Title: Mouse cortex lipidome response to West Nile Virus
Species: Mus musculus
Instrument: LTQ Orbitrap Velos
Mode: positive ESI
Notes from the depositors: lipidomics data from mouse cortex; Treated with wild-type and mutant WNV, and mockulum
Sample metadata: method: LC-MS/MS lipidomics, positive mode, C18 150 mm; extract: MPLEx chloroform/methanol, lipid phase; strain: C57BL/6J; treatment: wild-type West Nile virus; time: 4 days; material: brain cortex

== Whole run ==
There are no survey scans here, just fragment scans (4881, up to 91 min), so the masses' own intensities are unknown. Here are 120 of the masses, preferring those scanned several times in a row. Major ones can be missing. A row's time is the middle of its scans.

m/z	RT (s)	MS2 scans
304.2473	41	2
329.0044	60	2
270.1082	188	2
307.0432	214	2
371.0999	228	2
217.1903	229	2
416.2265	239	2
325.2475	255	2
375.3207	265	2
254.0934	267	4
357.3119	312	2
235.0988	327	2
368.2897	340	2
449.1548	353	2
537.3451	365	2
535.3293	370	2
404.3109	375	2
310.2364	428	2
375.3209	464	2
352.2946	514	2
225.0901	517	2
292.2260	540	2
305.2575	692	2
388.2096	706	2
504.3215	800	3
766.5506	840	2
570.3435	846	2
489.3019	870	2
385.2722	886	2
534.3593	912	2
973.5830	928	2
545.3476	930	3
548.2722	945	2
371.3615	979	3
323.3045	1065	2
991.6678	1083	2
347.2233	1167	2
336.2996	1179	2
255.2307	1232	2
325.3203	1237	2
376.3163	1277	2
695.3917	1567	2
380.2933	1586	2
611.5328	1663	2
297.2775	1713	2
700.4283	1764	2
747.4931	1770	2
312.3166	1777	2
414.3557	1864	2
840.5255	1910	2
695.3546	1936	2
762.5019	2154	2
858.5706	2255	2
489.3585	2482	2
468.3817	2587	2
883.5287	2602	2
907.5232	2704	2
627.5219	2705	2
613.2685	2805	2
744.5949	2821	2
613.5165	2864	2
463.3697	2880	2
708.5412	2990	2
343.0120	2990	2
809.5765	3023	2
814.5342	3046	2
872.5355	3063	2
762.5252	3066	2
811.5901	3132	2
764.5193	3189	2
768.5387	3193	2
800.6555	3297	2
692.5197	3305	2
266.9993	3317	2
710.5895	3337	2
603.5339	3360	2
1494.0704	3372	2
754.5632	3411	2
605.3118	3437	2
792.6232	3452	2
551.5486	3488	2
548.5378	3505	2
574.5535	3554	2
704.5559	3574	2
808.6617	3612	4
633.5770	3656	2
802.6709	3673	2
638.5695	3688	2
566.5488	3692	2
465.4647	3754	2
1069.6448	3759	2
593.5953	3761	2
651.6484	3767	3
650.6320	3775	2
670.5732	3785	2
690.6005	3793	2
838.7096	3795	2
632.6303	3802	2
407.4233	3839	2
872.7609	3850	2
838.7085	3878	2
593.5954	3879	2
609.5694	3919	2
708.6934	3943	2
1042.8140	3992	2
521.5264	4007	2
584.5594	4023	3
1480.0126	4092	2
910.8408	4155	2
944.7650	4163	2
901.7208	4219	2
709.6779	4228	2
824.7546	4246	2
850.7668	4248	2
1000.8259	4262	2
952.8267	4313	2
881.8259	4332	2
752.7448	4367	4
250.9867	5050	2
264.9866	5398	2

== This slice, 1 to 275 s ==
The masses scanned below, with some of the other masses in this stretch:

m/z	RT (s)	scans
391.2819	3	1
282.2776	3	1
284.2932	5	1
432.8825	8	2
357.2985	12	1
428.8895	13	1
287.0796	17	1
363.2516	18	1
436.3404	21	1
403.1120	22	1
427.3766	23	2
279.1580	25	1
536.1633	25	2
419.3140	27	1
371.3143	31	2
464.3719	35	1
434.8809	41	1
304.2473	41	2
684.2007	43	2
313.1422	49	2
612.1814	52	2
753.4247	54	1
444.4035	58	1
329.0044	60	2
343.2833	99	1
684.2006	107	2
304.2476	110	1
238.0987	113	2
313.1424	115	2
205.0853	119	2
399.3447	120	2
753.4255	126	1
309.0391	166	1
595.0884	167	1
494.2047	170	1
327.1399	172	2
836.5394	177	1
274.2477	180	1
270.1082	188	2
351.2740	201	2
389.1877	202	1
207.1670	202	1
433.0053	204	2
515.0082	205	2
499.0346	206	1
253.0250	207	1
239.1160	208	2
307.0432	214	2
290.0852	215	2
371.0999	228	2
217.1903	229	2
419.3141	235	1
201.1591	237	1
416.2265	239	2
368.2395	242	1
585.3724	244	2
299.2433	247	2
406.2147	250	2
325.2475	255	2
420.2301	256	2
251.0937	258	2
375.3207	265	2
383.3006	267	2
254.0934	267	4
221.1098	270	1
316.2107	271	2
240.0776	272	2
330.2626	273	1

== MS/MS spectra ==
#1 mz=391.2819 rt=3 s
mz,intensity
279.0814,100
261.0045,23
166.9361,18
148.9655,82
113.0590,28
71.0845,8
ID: Ion formula probably C24H39O4+. A better scan would help confirm this. Some main peaks are unassigned, so the spectrum may be mixed.

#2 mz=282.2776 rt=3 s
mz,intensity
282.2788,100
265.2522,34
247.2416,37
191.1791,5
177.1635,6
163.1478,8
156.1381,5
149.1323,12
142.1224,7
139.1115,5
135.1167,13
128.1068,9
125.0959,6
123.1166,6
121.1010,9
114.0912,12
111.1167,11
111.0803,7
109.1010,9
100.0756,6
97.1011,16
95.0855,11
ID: A weak lead: FA 18:1 amide, C18H35NO, [M+H]+.
Peaks: 282.2788 C18H36NO+ (precursor); 265.2522 C18H33O+; 247.2416 C18H31+; 156.1381 C9H18NO+; 149.1323 C11H17+; 142.1224 C8H16NO+; 139.1115 C9H15O+; 135.1167 C10H15+; 128.1068 C7H14NO+; 125.0959 C8H13O+; 123.1166 C9H15+; 121.1010 C9H13+; 114.0912 C6H12NO+; 111.1167 C8H15+; 111.0803 C7H11O+; 109.1010 C8H13+; 100.0756 C5H10NO+; 97.1011 C7H13+; 95.0855 C7H11+

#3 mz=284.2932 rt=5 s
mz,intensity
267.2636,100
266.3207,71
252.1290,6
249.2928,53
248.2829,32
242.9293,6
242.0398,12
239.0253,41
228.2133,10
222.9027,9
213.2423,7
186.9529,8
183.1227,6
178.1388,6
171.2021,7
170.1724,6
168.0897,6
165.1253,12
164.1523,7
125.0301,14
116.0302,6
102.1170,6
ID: Ion formula probably C18H38NO+.

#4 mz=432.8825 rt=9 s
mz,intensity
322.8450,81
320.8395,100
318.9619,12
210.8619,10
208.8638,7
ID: Reads as inorganic or metal-containing ion.

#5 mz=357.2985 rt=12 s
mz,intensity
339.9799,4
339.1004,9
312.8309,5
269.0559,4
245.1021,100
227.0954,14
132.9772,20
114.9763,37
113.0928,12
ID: Ion formula probably C21H41O4+. A better scan would help confirm this. Some main peaks are unassigned, so the spectrum may be mixed.

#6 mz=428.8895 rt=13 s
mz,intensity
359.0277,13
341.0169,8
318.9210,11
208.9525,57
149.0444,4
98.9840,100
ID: Likely Tris(1,3-dichloro-2-propyl) phosphate, O=P(OC(CCl)CCl)(OC(CCl)CCl)OC(CCl)CCl or a close isomer (C9H15Cl6O4P, [M+H]+).
Ranked candidates for C9H15Cl6O4P [M+H]+: 0.40 Tris(1,3-dichloro-2-propyl) phosphate, O=P(OC(CCl)CCl)(OC(CCl)CCl)OC(CCl)CCl; 0.60 something else
Peaks: 208.9525 C3H8Cl2O4P+

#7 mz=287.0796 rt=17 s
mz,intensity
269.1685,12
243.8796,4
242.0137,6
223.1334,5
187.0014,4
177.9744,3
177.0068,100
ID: Ion formula probably C10H15N4O4S+. A better scan would help confirm this.

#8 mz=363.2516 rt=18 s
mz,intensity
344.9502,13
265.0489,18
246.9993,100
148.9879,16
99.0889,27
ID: Ion formula probably C22H35O4+. A better scan would help confirm this. Some main peaks are unassigned, so the spectrum may be mixed.

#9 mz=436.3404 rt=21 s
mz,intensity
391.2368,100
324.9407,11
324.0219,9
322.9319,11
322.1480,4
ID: Ion formula probably C26H46NO4+. A better scan would help confirm this. Some main peaks are unassigned, so the spectrum may be mixed.

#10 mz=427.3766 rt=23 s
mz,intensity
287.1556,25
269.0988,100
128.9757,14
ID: Ion formula C26H51O4+; adduct and structure open. A better scan would help confirm this. Some main peaks are unassigned, so the spectrum may be mixed.

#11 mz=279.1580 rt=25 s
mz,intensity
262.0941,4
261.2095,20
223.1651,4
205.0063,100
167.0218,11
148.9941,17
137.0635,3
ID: Ion formula C16H23O4+; adduct and structure open. A better scan would help confirm this. Some main peaks are unassigned, so the spectrum may be mixed.

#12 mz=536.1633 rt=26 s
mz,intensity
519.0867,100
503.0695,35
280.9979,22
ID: Reads as siloxane background ion. A better scan would help confirm this.

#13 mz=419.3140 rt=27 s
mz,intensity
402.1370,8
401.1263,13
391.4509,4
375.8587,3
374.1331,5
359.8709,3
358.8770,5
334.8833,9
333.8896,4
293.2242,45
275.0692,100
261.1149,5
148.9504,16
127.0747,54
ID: Ion formula probably C26H43O4+. Some main peaks are unassigned, so the spectrum may be mixed.

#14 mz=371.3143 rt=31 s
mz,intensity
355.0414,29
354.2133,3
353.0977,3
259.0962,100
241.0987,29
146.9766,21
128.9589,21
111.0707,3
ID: Ion formula C22H43O4+; adduct and structure open. A better scan would help confirm this. Some main peaks are unassigned, so the spectrum may be mixed.

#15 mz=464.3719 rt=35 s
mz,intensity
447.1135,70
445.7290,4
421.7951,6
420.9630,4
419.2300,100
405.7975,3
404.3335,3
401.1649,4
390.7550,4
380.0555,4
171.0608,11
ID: Ion formula C28H50NO4+; adduct and structure open. A better scan would help confirm this. Some main peaks are unassigned, so the spectrum may be mixed.

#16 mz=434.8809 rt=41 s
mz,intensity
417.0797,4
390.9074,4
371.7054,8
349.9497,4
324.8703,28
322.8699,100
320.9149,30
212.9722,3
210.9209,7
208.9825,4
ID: Reads as inorganic or metal-containing ion.

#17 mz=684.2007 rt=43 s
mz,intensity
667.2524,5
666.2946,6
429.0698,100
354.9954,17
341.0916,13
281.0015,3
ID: Reads as siloxane background ion. A better scan would help confirm this.

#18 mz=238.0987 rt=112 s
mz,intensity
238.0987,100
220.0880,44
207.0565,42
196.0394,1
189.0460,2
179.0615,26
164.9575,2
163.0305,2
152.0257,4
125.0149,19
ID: [M+H]+ of C13H16ClNO: Ketamine, CNC1(c2ccccc2Cl)CCCCC1=O, or an isomer much like it. Likely class: Benzene and substituted derivatives.
Ranked candidates for C13H16ClNO [M+H]+: 0.46 Ketamine, CNC1(c2ccccc2Cl)CCCCC1=O; 0.54 something else
Peaks: 238.0987 C13H17ClNO+ (precursor); 220.0880 C13H15ClN+; 207.0565 C12H12ClO+; 189.0460 C12H10Cl+; 179.0615 C11H12Cl+; 163.0305 C10H8Cl+; 152.0257 C8H7ClN+; 125.0149 C7H6Cl+

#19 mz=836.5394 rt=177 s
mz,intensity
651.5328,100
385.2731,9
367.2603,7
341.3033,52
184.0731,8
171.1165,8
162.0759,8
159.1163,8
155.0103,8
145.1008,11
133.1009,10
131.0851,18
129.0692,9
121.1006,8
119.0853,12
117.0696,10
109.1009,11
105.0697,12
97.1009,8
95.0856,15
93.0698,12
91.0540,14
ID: [M+H]+ of PS 40:6, C46H78NO10P (rule-based lipid annotation).
Peaks: 385.2731 C25H37O3+; 367.2603 C18H40O5P+; 341.3033 C21H41O3+; 171.1165 C13H15+; 162.0759 C6H12NO4+; 159.1163 C12H15+; 155.0103 C3H8O5P+; 145.1008 C11H13+; 133.1009 C10H13+; 131.0851 C10H11+; 129.0692 C10H9+; 121.1006 C9H13+; 119.0853 C9H11+; 117.0696 C9H9+; 109.1009 C8H13+; 105.0697 C8H9+; 97.1009 C7H13+; 95.0856 C7H11+; 93.0698 C7H9+; 91.0540 C7H7+

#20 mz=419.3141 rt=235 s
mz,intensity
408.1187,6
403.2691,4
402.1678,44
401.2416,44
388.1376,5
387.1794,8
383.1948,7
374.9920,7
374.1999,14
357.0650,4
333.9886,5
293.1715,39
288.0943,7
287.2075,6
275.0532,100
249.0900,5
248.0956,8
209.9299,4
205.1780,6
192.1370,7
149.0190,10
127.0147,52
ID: Ion formula probably C26H43O4+. This spectrum alone may not be enough to confirm it. Some main peaks are unassigned, so the spectrum may be mixed.

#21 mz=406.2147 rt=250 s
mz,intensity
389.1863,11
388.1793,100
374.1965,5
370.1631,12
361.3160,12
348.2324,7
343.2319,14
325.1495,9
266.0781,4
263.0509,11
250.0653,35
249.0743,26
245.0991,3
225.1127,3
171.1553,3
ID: Formula candidates: C21H32N3O3S+, score 0.27.

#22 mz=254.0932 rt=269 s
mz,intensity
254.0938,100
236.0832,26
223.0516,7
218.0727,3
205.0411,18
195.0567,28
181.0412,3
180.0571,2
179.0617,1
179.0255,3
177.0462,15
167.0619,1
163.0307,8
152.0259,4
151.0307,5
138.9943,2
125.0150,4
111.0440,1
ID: C13H17ClNO2+; most likely C13H16ClNO2 as [M+H]+. No structure assigned.
Ranked candidates for C13H16ClNO2 [M+H]+: 0.38 Cyclohexanone, 2-(2-chlorophenyl)-6-hydroxy-2-(methylamino), CNC1(c2ccccc2Cl)CCCC(O)C1=O; 0.11 CNC1(c2ccccc2Cl)CCC(O)CC1=O; 0.06 4-Hydroxyketamine, CNC1(c2ccccc2Cl)CC(O)CCC1=O; 0.45 something else
Peaks: 254.0938 C13H17ClNO2+ (precursor); 236.0832 C13H15ClNO+; 223.0516 C12H12ClO2+; 218.0727 C13H13ClN+; 205.0411 C12H10ClO+; 195.0567 C11H12ClO+; 181.0412 C10H10ClO+; 180.0571 C10H11ClN+; 179.0617 C11H12Cl+; 179.0255 C10H8ClO+; 177.0462 C11H10Cl+; 163.0307 C10H8Cl+; 152.0259 C8H7ClN+; 151.0307 C9H8Cl+; 138.9943 C7H4ClO+; 125.0150 C7H6Cl+; 111.0440 C6H7O2+

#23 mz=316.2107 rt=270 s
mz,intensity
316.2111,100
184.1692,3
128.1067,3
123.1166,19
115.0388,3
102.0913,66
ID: C16H30NO5+; most likely C16H29NO5 as [M+H]+. No structure assigned. Likely class: Fatty Acyls.
Ranked candidates for C16H29NO5 [M+H]+: 0.11 COC(=O)CCC(=O)OCCN1C(C)(C)CC(O)CC1(C)C; 0.03 CC1(C)CC(OC(=O)CCCC(=O)O)CC(C)(C)N1CCO (in silico); 0.03 COC(=O)CCC(=O)OC1CC(C)(C)N(CCO)C(C)(C)C1 (in silico); 0.83 something else
Peaks: 316.2111 C16H30NO5+ (precursor); 184.1692 C11H22NO+; 128.1067 C7H14NO+; 123.1166 C9H15+; 115.0388 C5H7O3+; 102.0913 C5H12NO+

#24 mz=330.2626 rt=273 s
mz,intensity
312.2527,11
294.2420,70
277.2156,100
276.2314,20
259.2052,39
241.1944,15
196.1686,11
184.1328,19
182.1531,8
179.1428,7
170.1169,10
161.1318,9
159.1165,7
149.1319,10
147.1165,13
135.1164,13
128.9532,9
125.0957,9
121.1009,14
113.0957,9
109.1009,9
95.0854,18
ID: Ion formula C18H36NO4+; adduct and structure open.
Peaks: 312.2527 C18H34NO3+; 294.2420 C18H32NO2+; 277.2156 C18H29O2+; 276.2314 C18H30NO+; 259.2052 C18H27O+; 241.1944 C18H25+; 196.1686 C12H22NO+; 184.1328 C10H18NO2+; 182.1531 C11H20NO+; 179.1428 C12H19O+; 170.1169 C9H16NO2+; 161.1318 C12H17+; 159.1165 C12H15+; 149.1319 C11H17+; 147.1165 C11H15+; 135.1164 C10H15+; 125.0957 C8H13O+; 121.1009 C9H13+; 113.0957 C7H13O+; 109.1009 C8H13+; 95.0854 C7H11+

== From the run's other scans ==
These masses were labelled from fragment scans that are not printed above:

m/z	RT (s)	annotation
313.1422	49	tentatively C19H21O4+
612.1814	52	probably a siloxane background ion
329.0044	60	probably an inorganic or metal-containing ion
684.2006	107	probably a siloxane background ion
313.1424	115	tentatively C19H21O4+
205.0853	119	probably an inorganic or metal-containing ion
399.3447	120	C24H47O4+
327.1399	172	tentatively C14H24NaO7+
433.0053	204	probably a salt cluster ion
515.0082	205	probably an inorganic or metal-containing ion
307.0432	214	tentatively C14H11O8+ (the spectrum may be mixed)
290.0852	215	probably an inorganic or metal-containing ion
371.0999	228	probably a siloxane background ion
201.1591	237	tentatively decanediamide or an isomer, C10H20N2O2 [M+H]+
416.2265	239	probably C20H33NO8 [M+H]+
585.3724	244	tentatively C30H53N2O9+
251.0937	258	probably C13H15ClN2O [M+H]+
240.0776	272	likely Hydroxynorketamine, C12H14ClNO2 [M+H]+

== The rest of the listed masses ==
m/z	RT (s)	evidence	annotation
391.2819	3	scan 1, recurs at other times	tentatively C24H39O4+ (the spectrum may be mixed) (perhaps background, or a peak's tail)
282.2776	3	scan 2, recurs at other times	tentatively FA 18:1 amide, C18H35NO [M+H]+, usually a lab contaminant (perhaps background, or a peak's tail)
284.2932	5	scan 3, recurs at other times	tentatively C18H38NO+ (perhaps background, or a peak's tail)
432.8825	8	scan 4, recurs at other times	probably an inorganic or metal-containing ion (perhaps background, or a peak's tail)
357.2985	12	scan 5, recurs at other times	tentatively C21H41O4+ (the spectrum may be mixed) (perhaps background, or a peak's tail)
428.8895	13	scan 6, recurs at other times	likely Tris(1,3-dichloro-2-propyl) phosphate or an isomer, C9H15Cl6O4P [M+H]+, usually a lab contaminant (perhaps background, or a peak's tail)
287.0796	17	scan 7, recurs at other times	tentatively C10H15N4O4S+ (perhaps background, or a peak's tail)
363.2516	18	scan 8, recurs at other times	tentatively C22H35O4+ (the spectrum may be mixed) (perhaps background, or a peak's tail)
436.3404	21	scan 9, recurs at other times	tentatively C26H46NO4+ (the spectrum may be mixed) (perhaps background, or a peak's tail)
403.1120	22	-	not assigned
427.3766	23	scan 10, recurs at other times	probably C26H51O4+ (the spectrum may be mixed) (perhaps background, or a peak's tail)
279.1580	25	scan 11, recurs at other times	probably C16H23O4+ (the spectrum may be mixed) (perhaps background, or a peak's tail)
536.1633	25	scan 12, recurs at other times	probably a siloxane background ion (perhaps background, or a peak's tail)
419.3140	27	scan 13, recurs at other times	tentatively C26H43O4+ (the spectrum may be mixed) (perhaps background, or a peak's tail)
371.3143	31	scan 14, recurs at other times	probably C22H43O4+ (the spectrum may be mixed) (perhaps background, or a peak's tail)
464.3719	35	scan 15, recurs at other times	probably C28H50NO4+ (the spectrum may be mixed) (perhaps background, or a peak's tail)
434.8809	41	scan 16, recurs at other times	probably an inorganic or metal-containing ion (perhaps background, or a peak's tail)
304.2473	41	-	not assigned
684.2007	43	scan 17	probably a siloxane background ion
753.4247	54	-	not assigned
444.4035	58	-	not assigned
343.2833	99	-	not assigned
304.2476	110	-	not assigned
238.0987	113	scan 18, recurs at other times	Ketamine or an isomer, C13H16ClNO [M+H]+ (perhaps background, or a peak's tail)
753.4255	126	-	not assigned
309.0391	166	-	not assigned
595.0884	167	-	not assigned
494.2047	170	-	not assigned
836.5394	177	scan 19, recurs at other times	PS 40:6, C46H78NO10P [M+H]+ (perhaps background, or a peak's tail)
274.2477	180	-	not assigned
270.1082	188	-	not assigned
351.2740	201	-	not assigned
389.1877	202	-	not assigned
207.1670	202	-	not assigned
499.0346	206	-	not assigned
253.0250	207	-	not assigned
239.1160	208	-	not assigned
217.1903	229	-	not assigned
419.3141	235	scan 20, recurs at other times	tentatively C26H43O4+ (the spectrum may be mixed) (perhaps background, or a peak's tail)
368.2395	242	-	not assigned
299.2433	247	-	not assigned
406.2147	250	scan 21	not assigned
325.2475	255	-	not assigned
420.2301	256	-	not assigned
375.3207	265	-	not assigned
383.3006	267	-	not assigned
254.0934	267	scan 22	probably C13H16ClNO2 [M+H]+
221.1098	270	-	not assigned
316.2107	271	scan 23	probably C16H29NO5 [M+H]+
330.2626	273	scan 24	C18H36NO4+